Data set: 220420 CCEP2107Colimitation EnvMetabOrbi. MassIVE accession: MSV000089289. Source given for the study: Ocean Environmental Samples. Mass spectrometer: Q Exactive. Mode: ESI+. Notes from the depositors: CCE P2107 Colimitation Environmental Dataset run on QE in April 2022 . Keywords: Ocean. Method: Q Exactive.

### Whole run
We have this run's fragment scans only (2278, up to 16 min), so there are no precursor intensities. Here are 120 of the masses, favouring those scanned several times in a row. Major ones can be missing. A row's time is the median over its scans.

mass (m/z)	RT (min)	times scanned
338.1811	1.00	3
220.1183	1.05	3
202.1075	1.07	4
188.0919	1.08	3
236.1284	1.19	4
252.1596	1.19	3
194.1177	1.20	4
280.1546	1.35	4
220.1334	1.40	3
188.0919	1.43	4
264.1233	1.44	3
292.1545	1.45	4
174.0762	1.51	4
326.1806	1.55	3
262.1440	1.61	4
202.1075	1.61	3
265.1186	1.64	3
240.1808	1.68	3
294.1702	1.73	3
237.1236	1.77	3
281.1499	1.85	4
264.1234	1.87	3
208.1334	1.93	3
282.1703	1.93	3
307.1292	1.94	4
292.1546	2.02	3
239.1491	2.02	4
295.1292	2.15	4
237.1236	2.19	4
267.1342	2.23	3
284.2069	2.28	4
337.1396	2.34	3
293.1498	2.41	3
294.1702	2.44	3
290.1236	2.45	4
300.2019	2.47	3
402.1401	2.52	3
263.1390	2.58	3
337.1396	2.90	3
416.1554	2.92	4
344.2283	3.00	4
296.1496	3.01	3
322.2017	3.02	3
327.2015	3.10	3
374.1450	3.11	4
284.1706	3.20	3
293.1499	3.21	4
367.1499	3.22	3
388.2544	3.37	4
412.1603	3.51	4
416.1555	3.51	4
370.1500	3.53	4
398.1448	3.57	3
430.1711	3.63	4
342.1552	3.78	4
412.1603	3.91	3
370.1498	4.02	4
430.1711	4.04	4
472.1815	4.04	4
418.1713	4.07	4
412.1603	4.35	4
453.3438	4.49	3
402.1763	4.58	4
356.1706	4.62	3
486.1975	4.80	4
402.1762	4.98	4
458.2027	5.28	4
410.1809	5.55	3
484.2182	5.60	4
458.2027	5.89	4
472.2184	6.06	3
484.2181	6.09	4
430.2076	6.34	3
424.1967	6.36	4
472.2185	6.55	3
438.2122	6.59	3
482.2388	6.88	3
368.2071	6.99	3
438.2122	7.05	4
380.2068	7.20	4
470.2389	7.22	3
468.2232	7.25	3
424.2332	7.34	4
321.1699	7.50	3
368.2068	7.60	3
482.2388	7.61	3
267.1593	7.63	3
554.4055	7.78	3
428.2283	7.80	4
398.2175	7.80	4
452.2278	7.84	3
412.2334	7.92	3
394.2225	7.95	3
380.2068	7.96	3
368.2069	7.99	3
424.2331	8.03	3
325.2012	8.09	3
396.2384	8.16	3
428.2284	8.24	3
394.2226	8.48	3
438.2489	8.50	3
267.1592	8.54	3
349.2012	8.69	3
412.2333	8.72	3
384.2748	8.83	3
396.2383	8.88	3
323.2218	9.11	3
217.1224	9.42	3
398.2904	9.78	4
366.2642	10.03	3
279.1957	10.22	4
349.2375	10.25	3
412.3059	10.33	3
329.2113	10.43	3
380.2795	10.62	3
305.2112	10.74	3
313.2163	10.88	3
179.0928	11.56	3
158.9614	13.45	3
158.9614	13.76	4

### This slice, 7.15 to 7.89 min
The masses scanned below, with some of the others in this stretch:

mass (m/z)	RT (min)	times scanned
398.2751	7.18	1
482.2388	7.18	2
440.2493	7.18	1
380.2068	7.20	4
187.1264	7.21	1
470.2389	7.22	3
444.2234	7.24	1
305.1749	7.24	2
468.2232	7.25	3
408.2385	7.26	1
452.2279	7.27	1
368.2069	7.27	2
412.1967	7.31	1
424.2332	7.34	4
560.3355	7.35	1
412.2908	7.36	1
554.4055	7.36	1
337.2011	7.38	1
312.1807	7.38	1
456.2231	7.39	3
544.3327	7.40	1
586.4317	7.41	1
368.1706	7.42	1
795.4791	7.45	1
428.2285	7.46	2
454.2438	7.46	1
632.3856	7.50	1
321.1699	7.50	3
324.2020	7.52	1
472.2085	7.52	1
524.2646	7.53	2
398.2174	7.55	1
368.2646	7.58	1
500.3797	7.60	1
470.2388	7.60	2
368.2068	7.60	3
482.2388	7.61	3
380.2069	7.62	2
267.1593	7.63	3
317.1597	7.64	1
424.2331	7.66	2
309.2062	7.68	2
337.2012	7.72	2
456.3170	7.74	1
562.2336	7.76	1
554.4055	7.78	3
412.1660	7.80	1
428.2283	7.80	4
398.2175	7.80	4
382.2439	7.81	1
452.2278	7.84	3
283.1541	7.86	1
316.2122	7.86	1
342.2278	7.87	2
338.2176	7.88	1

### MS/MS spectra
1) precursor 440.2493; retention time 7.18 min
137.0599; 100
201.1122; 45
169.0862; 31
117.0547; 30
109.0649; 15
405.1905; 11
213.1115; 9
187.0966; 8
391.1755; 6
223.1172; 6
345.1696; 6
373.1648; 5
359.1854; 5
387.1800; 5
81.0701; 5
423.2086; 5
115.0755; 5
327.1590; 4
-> Best ion formula, uncertain: C19H38NO10+. (p = 0.75).
Annotated peaks: m/z 81.0701 C6H9+; m/z 109.0649 C7H9O+; m/z 115.0755 C6H11O2+; m/z 117.0547 C5H9O3+; m/z 137.0599 C8H9O2+; m/z 169.0862 C9H13O3+; m/z 187.0966 C9H15O4+; m/z 201.1122 C10H17O4+; m/z 213.1115 C11H17O4+; m/z 223.1172 C9H19O6+

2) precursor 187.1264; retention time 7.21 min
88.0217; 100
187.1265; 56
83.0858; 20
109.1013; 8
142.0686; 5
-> Likely 3-cyclohexyl-1,1-dimethylthiourea, CN(C)C(=S)NC1CCCCC1 (C9H18N2S, [M+H]+). (p = 0.75).
Candidates for C9H18N2S [M+H]+, with the chance of each: 3-cyclohexyl-1,1-dimethylthiourea, CN(C)C(=S)NC1CCCCC1, p=0.75; other, p=0.25
Annotated peaks: m/z 83.0858 C6H11+ (piece *C1CCCCC1); m/z 88.0217 C3H6NS+ (C6H13N lost); m/z 109.1013 C8H13+ (CH6N2S lost); m/z 142.0686 C7H12NS+ (C2H7N lost); m/z 187.1265 C9H19N2S+ (precursor)

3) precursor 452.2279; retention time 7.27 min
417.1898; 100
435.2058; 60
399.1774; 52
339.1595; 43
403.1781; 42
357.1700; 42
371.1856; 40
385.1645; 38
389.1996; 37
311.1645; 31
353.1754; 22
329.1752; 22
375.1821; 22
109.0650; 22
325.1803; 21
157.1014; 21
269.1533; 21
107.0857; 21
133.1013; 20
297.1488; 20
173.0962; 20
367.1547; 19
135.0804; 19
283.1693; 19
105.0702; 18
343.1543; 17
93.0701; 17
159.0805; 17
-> Likely formula C23H30O8 ([M+NH4]+, ion C23H34NO8+). (p = 0.97).
Annotated peaks: m/z 93.0701 C7H9+; m/z 105.0702 C8H9+; m/z 107.0857 C8H11+; m/z 109.0650 C7H9O+; m/z 133.1013 C10H13+; m/z 135.0804 C9H11O+; m/z 157.1014 C12H13+; m/z 159.0805 C11H11O+; m/z 173.0962 C12H13O+; m/z 269.1533 C18H21O2+; m/z 283.1693 C19H23O2+; m/z 311.1645 C20H23O3+; m/z 325.1803 C21H25O3+; m/z 329.1752 C20H25O4+; m/z 339.1595 C21H23O4+; m/z 343.1543 C20H23O5+; m/z 353.1754 C22H25O4+; m/z 357.1700 C21H25O5+; m/z 367.1547 C22H23O5+; m/z 371.1856 C22H27O5+; m/z 385.1645 C22H25O6+

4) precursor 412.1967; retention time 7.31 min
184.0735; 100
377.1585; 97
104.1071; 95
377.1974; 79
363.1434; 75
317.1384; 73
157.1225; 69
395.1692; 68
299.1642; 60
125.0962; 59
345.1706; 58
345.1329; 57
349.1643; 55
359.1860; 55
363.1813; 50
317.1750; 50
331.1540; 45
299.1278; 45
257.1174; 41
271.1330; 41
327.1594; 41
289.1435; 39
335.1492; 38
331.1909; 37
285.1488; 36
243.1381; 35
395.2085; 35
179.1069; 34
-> Mass differences fit NH3 to 395.1692. By mass alone: 157.1225 C9H17O2+, 125.0962 C8H13O+, 104.1071 C5H14NO+. Formula: undetermined. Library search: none.

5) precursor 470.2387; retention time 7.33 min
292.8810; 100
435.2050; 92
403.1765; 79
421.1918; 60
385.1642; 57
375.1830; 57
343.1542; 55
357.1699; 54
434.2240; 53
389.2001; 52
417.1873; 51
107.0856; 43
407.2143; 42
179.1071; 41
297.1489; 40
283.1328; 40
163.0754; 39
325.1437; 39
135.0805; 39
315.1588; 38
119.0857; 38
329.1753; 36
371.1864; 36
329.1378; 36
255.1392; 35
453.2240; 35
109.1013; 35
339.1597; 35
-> The ion is C23H36NO9+. (p = 0.99).
Annotated peaks: m/z 107.0856 C8H11+; m/z 109.1013 C8H13+; m/z 119.0857 C9H11+; m/z 135.0805 C9H11O+; m/z 163.0754 C10H11O2+; m/z 179.1071 C11H15O2+; m/z 255.1392 C17H19O2+; m/z 325.1437 C20H21O4+; m/z 329.1753 C20H25O4+; m/z 339.1597 C21H23O4+; m/z 343.1542 C20H23O5+; m/z 357.1699 C21H25O5+; m/z 371.1864 C22H27O5+; m/z 385.1642 C22H25O6+; m/z 403.1765 C22H27O7+

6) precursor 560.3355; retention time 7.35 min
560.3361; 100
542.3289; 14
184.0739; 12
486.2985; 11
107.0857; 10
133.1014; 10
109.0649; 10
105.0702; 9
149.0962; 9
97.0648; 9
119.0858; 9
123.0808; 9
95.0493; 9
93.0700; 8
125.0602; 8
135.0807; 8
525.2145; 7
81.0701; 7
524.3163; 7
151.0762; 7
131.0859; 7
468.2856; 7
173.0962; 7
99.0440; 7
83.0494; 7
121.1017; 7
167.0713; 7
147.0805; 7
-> Best ion formula, uncertain: C28H51NO8P+. The call may need more than this one scan. (p = 0.55).
Annotated peaks: m/z 81.0701 C6H9+; m/z 83.0494 C5H7O+; m/z 93.0700 C7H9+; m/z 95.0493 C6H7O+; m/z 97.0648 C6H9O+; m/z 99.0440 C5H7O2+; m/z 105.0702 C8H9+; m/z 107.0857 C8H11+; m/z 109.0649 C7H9O+; m/z 119.0858 C9H11+; m/z 121.1017 C9H13+; m/z 123.0808 C8H11O+; m/z 125.0602 C7H9O2+; m/z 131.0859 C10H11+; m/z 133.1014 C10H13+; m/z 135.0807 C9H11O+; m/z 147.0805 C10H11O+; m/z 149.0962 C10H13O+; m/z 151.0762 C9H11O2+; m/z 167.0713 C9H11O3+; m/z 173.0962 C12H13O+; m/z 184.0739 C5H15NO4P+; m/z 486.2985 C25H45NO6P+ (C3H6O2 lost); m/z 560.3361 C28H51NO8P+ (precursor)

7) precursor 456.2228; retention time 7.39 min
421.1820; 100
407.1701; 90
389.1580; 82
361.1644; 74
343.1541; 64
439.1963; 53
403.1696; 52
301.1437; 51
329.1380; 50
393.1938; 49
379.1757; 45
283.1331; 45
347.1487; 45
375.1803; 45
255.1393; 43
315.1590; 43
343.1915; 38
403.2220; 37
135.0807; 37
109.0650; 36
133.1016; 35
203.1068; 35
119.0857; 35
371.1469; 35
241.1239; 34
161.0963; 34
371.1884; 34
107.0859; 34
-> Likely formula C22H30O9 ([M+NH4]+, ion C22H34NO9+). (p = 0.97).
Annotated peaks: m/z 107.0859 C8H11+; m/z 109.0650 C7H9O+; m/z 119.0857 C9H11+; m/z 133.1016 C10H13+; m/z 135.0807 C9H11O+; m/z 161.0963 C11H13O+; m/z 203.1068 C13H15O2+; m/z 315.1590 C19H23O4+; m/z 329.1380 C19H21O5+; m/z 343.1541 C20H23O5+; m/z 343.1915 C21H27O4+; m/z 347.1487 C19H23O6+; m/z 361.1644 C20H25O6+; m/z 375.1803 C21H27O6+; m/z 379.1757 C20H27O7+ (C2H7NO2 lost); m/z 407.1701 C21H27O8+; m/z 439.1963 C22H31O9+ (NH3 lost)

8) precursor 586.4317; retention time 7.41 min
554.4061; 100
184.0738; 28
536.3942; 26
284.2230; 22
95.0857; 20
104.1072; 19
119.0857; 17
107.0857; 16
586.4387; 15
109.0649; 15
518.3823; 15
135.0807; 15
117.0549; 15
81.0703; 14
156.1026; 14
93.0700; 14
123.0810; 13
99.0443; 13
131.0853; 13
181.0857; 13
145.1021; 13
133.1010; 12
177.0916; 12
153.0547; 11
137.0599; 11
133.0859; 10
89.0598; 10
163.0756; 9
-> Likely formula C32H59NO8 ([M+H]+, ion C32H60NO8+). This scan alone may not settle the call. (p = 0.79).
Annotated peaks: m/z 81.0703 C6H9+; m/z 93.0700 C7H9+; m/z 95.0857 C7H11+; m/z 99.0443 C5H7O2+; m/z 104.1072 C5H14NO+; m/z 107.0857 C8H11+; m/z 109.0649 C7H9O+; m/z 117.0549 C5H9O3+; m/z 119.0857 C9H11+; m/z 123.0810 C8H11O+; m/z 131.0853 C10H11+; m/z 133.1010 C10H13+; m/z 135.0807 C9H11O+; m/z 137.0599 C8H9O2+; m/z 145.1021 C11H13+; m/z 153.0547 C8H9O3+; m/z 156.1026 C8H14NO2+; m/z 163.0756 C10H11O2+; m/z 177.0916 C11H13O2+; m/z 181.0857 C10H13O3+; m/z 284.2230 C16H30NO3+; m/z 536.3942 C31H54NO6+; m/z 554.4061 C31H56NO7+ (CH4O lost); m/z 586.4387 C32H60NO8+ (precursor)

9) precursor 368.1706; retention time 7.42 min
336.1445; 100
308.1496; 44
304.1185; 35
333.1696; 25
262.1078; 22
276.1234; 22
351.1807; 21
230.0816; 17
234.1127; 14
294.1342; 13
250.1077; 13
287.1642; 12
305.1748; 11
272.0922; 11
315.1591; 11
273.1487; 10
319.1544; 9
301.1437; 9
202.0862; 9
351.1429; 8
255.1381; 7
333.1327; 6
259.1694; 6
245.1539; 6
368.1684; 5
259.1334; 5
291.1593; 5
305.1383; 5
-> Likely formula C18H25NO7 ([M+H]+, ion C18H26NO7+). (p = 0.87).
Annotated peaks: m/z 202.0862 C12H12NO2+; m/z 234.1127 C13H16NO3+; m/z 245.1539 C16H21O2+; m/z 250.1077 C13H16NO4+; m/z 255.1381 C17H19O2+; m/z 259.1334 C16H19O3+; m/z 259.1694 C17H23O2+; m/z 262.1078 C14H16NO4+; m/z 272.0922 C15H14NO4+; m/z 273.1487 C17H21O3+ (CH5NO4 lost); m/z 276.1234 C15H18NO4+ (C3H8O3 lost); m/z 291.1593 C17H23O4+ (CH3NO3 lost); m/z 294.1342 C15H20NO5+ (C3H6O2 lost); m/z 304.1185 C16H18NO5+; m/z 305.1383 C17H21O5+ (CH5NO2 lost); m/z 308.1496 C16H22NO5+ (C2H4O2 lost); m/z 333.1327 C18H21O6+ (H2O + NH3 lost); m/z 336.1445 C17H22NO6+ (CH4O lost); m/z 368.1684 C18H26NO7+ (precursor)

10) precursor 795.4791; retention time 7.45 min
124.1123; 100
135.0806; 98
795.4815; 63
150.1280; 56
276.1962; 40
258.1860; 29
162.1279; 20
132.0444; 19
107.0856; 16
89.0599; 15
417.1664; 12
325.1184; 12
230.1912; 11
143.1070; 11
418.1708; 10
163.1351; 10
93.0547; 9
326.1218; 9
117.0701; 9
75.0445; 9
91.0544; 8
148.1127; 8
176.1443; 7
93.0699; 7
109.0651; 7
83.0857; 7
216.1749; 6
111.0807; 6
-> By mass alone: 162.1279 C11H16N+, 150.1280 C10H16N+, 148.1127 C10H14N+, 143.1070 C8H15O2+, 135.0806 C9H11O+, 124.1123 C8H14N+, 117.0701 C9H9+, 111.0807 C7H11O+, 109.0651 C7H9O+, 107.0856 C8H11+, 93.0699 C7H9+, 93.0547 C3H9O3+, 91.0544 C7H7+, 89.0599 C4H9O2+, 83.0857 C6H11+, 75.0445 C3H7O2+. Formula: undetermined. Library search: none.

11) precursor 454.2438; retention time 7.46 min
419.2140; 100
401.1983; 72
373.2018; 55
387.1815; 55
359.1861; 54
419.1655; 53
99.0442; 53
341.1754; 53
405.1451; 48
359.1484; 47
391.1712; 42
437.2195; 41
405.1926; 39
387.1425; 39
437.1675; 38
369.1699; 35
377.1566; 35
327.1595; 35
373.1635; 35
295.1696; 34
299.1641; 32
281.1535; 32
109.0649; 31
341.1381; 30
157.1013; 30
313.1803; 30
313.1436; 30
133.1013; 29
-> Likely formula C23H32O8 ([M+NH4]+, ion C23H36NO8+). (p = 0.96).
Annotated peaks: m/z 99.0442 C5H7O2+; m/z 109.0649 C7H9O+; m/z 133.1013 C10H13+; m/z 157.1013 C12H13+; m/z 295.1696 C20H23O2+; m/z 313.1803 C20H25O3+; m/z 327.1595 C20H23O4+; m/z 341.1381 C20H21O5+; m/z 341.1754 C21H25O4+; m/z 359.1484 C20H23O6+; m/z 359.1861 C21H27O5+; m/z 369.1699 C22H25O5+; m/z 373.2018 C22H29O5+; m/z 387.1815 C22H27O6+

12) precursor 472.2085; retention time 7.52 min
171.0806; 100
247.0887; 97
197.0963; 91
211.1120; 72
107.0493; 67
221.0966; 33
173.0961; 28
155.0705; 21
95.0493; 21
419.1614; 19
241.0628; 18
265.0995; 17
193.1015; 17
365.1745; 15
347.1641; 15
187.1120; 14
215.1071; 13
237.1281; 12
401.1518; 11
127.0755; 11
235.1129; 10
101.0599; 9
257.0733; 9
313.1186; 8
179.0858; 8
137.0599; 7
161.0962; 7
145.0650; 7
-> Best ion formula, uncertain: C23H35ClNO7+. (p = 0.65).
Annotated peaks: m/z 95.0493 C6H7O+; m/z 101.0599 C5H9O2+; m/z 107.0493 C7H7O+; m/z 127.0755 C7H11O2+; m/z 137.0599 C8H9O2+; m/z 145.0650 C10H9O+; m/z 155.0705 C8H11O3+; m/z 161.0962 C11H13O+; m/z 171.0806 C12H11O+; m/z 173.0961 C12H13O+; m/z 179.0858 C14H11+; m/z 187.1120 C13H15O+; m/z 193.1015 C15H13+; m/z 197.0963 C14H13O+; m/z 211.1120 C15H15O+; m/z 215.1071 C14H15O2+; m/z 221.0966 C16H13O+; m/z 235.1129 C17H15O+; m/z 237.1281 C17H17O+; m/z 241.0628 C12H14ClO3+; m/z 247.0887 C15H16ClO+; m/z 257.0733 C16H14ClO+; m/z 265.0995 C15H18ClO2+; m/z 347.1641 C20H26ClNO2+•; m/z 401.1518 C23H26ClO4+; m/z 419.1614 C23H28ClO5+ (2 H2O + NH3 lost)

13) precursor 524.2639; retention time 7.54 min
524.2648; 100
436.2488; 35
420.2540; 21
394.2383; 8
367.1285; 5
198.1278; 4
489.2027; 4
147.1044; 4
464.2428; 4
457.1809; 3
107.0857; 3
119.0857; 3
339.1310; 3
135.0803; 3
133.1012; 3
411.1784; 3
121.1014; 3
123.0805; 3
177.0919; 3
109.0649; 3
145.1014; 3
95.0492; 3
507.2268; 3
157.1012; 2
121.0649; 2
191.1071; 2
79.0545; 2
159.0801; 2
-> Mass differences fit C2H4O2 to 464.2428. By mass alone: 157.1012 C12H13+, 145.1014 C11H13+, 135.0803 C9H11O+, 133.1012 C10H13+, 123.0805 C8H11O+, 121.1014 C9H13+, 121.0649 C8H9O+, 119.0857 C9H11+, 109.0649 C7H9O+, 107.0857 C8H11+, 95.0492 C6H7O+, 79.0545 C6H7+. Ranked ion formulas (unconfirmed): C30H38NO7+, score 0.23. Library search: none.

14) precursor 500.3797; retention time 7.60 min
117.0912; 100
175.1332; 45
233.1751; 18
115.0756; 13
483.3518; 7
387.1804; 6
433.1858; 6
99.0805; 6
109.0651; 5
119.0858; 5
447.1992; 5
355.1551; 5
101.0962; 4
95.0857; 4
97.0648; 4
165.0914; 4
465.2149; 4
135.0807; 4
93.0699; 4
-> [M+NH4]+ of C24H50O9; probably PPG (8), CC(O)COC(C)COC(C)COC(C)COC(C)COC(C)COC(C)COC(C)CO or a near isomer. (p = 0.82).
Candidates for C24H50O9 [M+NH4]+, with the chance of each: PPG (8), CC(O)COC(C)COC(C)COC(C)COC(C)COC(C)COC(C)COC(C)CO, p=0.22; other, p=0.78
Annotated peaks: m/z 93.0699 C7H9+; m/z 95.0857 C7H11+; m/z 97.0648 C6H9O+; m/z 99.0805 C6H11O+; m/z 101.0962 C6H13O+; m/z 109.0651 C7H9O+; m/z 115.0756 C6H11O2+; m/z 117.0912 C6H13O2+; m/z 119.0858 C9H11+; m/z 135.0807 C9H11O+; m/z 165.0914 C10H13O2+; m/z 175.1332 C9H19O3+; m/z 233.1751 C12H25O4+

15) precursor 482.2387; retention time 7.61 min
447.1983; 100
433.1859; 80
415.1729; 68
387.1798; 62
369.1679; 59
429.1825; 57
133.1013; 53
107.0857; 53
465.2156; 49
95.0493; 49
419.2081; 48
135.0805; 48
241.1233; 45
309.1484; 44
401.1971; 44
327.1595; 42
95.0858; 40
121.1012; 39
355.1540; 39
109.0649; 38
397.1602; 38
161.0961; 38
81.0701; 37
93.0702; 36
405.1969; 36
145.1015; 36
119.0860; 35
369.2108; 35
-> The ion is C24H36NO9+. (p = 1.00).
Annotated peaks: m/z 81.0701 C6H9+; m/z 93.0702 C7H9+; m/z 95.0493 C6H7O+; m/z 95.0858 C7H11+; m/z 107.0857 C8H11+; m/z 109.0649 C7H9O+; m/z 119.0860 C9H11+; m/z 121.1012 C9H13+; m/z 133.1013 C10H13+; m/z 135.0805 C9H11O+; m/z 145.1015 C11H13+; m/z 161.0961 C11H13O+; m/z 241.1233 C16H17O2+; m/z 355.1540 C21H23O5+; m/z 387.1798 C22H27O6+; m/z 401.1971 C23H29O6+; m/z 419.2081 C23H31O7+ (CH5NO2 lost); m/z 433.1859 C23H29O8+

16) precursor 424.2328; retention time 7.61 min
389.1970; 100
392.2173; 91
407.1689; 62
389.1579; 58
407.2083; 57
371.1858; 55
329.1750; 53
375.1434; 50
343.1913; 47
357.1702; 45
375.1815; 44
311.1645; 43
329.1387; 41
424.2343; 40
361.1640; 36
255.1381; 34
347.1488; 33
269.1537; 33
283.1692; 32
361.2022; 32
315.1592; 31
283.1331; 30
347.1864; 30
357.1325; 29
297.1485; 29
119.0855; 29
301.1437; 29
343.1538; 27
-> Likely formula C22H30O7 ([M+NH4]+, ion C22H34NO7+). (p = 0.87).
Annotated peaks: m/z 119.0855 C9H11+; m/z 283.1692 C19H23O2+; m/z 297.1485 C19H21O3+; m/z 311.1645 C20H23O3+; m/z 315.1592 C19H23O4+; m/z 329.1387 C19H21O5+; m/z 329.1750 C20H25O4+; m/z 343.1538 C20H23O5+; m/z 343.1913 C21H27O4+; m/z 347.1488 C19H23O6+; m/z 347.1864 C20H27O5+ (C2H7NO2 lost); m/z 357.1702 C21H25O5+; m/z 361.1640 C20H25O6+; m/z 361.2022 C21H29O5+ (CH5NO2 lost); m/z 371.1858 C22H27O5+ (2 H2O + NH3 lost); m/z 375.1815 C21H27O6+; m/z 389.1970 C22H29O6+ (H2O + NH3 lost); m/z 424.2343 C22H34NO7+ (precursor)

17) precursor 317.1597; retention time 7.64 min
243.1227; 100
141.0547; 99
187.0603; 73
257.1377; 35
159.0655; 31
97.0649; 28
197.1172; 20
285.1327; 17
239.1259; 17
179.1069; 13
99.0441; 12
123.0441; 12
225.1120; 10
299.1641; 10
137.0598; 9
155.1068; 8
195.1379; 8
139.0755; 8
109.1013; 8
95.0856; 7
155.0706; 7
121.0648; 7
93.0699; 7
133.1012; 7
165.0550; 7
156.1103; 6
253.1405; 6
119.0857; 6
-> Likely formula C15H24O7 ([M+H]+, ion C15H25O7+). (p = 0.90).
Annotated peaks: m/z 93.0699 C7H9+; m/z 95.0856 C7H11+; m/z 97.0649 C6H9O+; m/z 99.0441 C5H7O2+; m/z 109.1013 C8H13+; m/z 119.0857 C9H11+; m/z 121.0648 C8H9O+; m/z 123.0441 C7H7O2+; m/z 133.1012 C10H13+; m/z 137.0598 C8H9O2+; m/z 139.0755 C8H11O2+; m/z 141.0547 C7H9O3+; m/z 155.0706 C8H11O3+; m/z 155.1068 C9H15O2+; m/z 159.0655 C7H11O4+; m/z 165.0550 C9H9O3+; m/z 179.1069 C11H15O2+; m/z 187.0603 C8H11O5+; m/z 195.1379 C12H19O2+; m/z 197.1172 C11H17O3+; m/z 225.1120 C12H17O4+ (C3H8O3 lost); m/z 243.1227 C12H19O5+ (C3H6O2 lost); m/z 257.1377 C13H21O5+ (C2H4O2 lost); m/z 285.1327 C14H21O6+ (CH4O lost)

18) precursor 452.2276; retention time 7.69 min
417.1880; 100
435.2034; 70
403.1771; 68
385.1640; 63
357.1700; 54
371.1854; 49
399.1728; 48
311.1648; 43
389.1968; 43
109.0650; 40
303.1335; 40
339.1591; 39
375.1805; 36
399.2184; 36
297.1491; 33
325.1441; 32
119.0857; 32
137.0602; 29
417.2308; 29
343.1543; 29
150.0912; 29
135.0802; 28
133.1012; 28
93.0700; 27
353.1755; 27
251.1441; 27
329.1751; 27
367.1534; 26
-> The ion is C23H34NO8+. (p = 1.00).
Annotated peaks: m/z 93.0700 C7H9+; m/z 109.0650 C7H9O+; m/z 119.0857 C9H11+; m/z 133.1012 C10H13+; m/z 135.0802 C9H11O+; m/z 137.0602 C8H9O2+; m/z 150.0912 C9H12NO+; m/z 311.1648 C20H23O3+; m/z 325.1441 C20H21O4+; m/z 329.1751 C20H25O4+; m/z 339.1591 C21H23O4+; m/z 343.1543 C20H23O5+; m/z 353.1755 C22H25O4+; m/z 357.1700 C21H25O5+; m/z 367.1534 C22H23O5+; m/z 371.1854 C22H27O5+; m/z 375.1805 C21H27O6+ (C2H7NO2 lost); m/z 385.1640 C22H25O6+; m/z 389.1968 C22H29O6+ (CH5NO2 lost)

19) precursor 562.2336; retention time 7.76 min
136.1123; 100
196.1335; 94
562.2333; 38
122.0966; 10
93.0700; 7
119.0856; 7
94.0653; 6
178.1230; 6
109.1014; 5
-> By mass alone: 136.1123 C9H14N+, 122.0966 C8H12N+, 119.0856 C9H11+, 109.1014 C8H13+, 94.0653 C6H8N+, 93.0700 C7H9+. Ranked ion formulas (unconfirmed): C21H40NO16+, score 0.49; C34H32N3O5+, score 0.09. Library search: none.

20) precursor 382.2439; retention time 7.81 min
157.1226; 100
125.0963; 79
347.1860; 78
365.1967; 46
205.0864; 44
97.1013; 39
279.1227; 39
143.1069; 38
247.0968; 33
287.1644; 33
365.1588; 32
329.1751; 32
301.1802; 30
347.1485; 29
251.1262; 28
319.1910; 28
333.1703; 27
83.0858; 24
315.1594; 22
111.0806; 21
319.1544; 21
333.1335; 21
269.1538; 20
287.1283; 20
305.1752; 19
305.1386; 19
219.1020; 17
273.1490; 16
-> The ion is C17H36NO8+. This scan alone may not settle the call.

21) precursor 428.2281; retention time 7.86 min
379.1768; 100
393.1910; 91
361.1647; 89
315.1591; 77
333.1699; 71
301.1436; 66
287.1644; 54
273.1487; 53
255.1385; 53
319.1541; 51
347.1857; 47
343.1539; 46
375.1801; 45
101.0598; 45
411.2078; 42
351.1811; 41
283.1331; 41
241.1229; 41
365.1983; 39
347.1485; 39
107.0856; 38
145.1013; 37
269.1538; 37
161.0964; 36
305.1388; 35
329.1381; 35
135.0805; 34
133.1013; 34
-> Likely formula C21H30O8 ([M+NH4]+, ion C21H34NO8+). (p = 0.95).
Annotated peaks: m/z 101.0598 C5H9O2+; m/z 107.0856 C8H11+; m/z 133.1013 C10H13+; m/z 135.0805 C9H11O+; m/z 145.1013 C11H13+; m/z 161.0964 C11H13O+; m/z 269.1538 C18H21O2+; m/z 283.1331 C18H19O3+; m/z 287.1644 C18H23O3+; m/z 301.1436 C18H21O4+; m/z 315.1591 C19H23O4+; m/z 319.1541 C18H23O5+; m/z 329.1381 C19H21O5+; m/z 333.1699 C19H25O5+; m/z 343.1539 C20H23O5+; m/z 347.1485 C19H23O6+; m/z 347.1857 C20H27O5+; m/z 351.1811 C19H27O6+ (C2H7NO2 lost); m/z 361.1647 C20H25O6+; m/z 375.1801 C21H27O6+ (2 H2O + NH3 lost); m/z 393.1910 C21H29O7+ (H2O + NH3 lost)

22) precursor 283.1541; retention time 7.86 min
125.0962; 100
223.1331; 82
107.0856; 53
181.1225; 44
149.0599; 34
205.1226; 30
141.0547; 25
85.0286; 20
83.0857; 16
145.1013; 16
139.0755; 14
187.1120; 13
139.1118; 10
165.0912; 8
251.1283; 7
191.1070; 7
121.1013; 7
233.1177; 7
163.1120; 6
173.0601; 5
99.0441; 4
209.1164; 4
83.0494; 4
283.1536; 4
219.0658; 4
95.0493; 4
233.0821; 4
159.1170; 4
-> Likely formula C15H22O5 ([M+H]+, ion C15H23O5+). (p = 0.88).
Annotated peaks: m/z 83.0494 C5H7O+; m/z 83.0857 C6H11+; m/z 85.0286 C4H5O2+; m/z 95.0493 C6H7O+; m/z 99.0441 C5H7O2+; m/z 107.0856 C8H11+; m/z 121.1013 C9H13+; m/z 125.0962 C8H13O+; m/z 139.0755 C8H11O2+; m/z 139.1118 C9H15O+; m/z 141.0547 C7H9O3+; m/z 145.1013 C11H13+; m/z 149.0599 C9H9O2+; m/z 159.1170 C12H15+; m/z 163.1120 C11H15O+; m/z 165.0912 C10H13O2+; m/z 181.1225 C11H17O2+; m/z 187.1120 C13H15O+; m/z 191.1070 C12H15O2+ (C3H8O3 lost); m/z 205.1226 C13H17O2+ (C2H6O3 lost); m/z 223.1331 C13H19O3+ (C2H4O2 lost); m/z 233.1177 C14H17O3+; m/z 251.1283 C14H19O4+ (CH4O lost); m/z 283.1536 C15H23O5+ (precursor)

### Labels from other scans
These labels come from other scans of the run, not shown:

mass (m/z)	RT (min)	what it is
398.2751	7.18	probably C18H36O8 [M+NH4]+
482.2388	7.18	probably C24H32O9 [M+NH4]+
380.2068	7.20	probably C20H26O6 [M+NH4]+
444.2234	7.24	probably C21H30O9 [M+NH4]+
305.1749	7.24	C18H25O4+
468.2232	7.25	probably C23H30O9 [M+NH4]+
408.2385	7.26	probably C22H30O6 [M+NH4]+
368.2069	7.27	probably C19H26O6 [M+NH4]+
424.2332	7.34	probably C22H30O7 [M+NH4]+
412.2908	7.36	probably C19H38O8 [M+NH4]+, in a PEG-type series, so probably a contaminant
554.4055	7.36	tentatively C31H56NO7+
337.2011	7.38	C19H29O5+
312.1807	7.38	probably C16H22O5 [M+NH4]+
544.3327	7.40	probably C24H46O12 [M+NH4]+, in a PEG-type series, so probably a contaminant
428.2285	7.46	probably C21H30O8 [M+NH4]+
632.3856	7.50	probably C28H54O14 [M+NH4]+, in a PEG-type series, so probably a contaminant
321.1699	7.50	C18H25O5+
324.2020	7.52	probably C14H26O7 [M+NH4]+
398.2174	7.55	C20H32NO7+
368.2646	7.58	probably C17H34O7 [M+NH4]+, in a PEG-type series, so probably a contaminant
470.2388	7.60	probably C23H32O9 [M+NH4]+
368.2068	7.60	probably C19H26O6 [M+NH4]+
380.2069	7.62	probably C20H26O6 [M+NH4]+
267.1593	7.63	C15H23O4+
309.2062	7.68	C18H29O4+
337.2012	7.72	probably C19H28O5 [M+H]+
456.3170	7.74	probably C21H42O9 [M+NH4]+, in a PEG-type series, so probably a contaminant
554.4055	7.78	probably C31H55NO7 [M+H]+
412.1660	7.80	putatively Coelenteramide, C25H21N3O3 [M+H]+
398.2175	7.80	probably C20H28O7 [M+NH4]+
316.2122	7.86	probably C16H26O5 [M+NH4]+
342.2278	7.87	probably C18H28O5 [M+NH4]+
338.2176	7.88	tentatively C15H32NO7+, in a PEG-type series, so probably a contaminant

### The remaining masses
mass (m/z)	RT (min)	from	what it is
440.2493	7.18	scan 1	tentatively C19H38NO10+
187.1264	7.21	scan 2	likely 3-cyclohexyl-1,1-dimethylthiourea, C9H18N2S [M+H]+
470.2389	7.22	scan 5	C23H36NO9+
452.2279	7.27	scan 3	probably C23H30O8 [M+NH4]+
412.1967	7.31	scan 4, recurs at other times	not assigned (perhaps background, or a peak's tail)
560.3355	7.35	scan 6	tentatively C28H51NO8P+
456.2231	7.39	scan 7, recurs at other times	probably C22H30O9 [M+NH4]+ (perhaps background, or a peak's tail)
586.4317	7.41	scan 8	probably C32H59NO8 [M+H]+
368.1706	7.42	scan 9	probably C18H25NO7 [M+H]+
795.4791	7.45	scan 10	not assigned
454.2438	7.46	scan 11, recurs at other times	probably C23H32O8 [M+NH4]+ (perhaps background, or a peak's tail)
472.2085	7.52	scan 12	tentatively C23H35ClNO7+
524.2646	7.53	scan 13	not assigned
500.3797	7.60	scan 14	likely PPG (8) or an isomer, C24H50O9 [M+NH4]+, usually a lab contaminant
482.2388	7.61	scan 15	C24H36NO9+
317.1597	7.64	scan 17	probably C15H24O7 [M+H]+
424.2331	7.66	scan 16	probably C22H30O7 [M+NH4]+
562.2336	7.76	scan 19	not assigned
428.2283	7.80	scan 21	probably C21H30O8 [M+NH4]+
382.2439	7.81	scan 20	probably C17H36NO8+, in a PEG-type series, so probably a contaminant
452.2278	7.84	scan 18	C23H34NO8+
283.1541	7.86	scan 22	probably C15H22O5 [M+H]+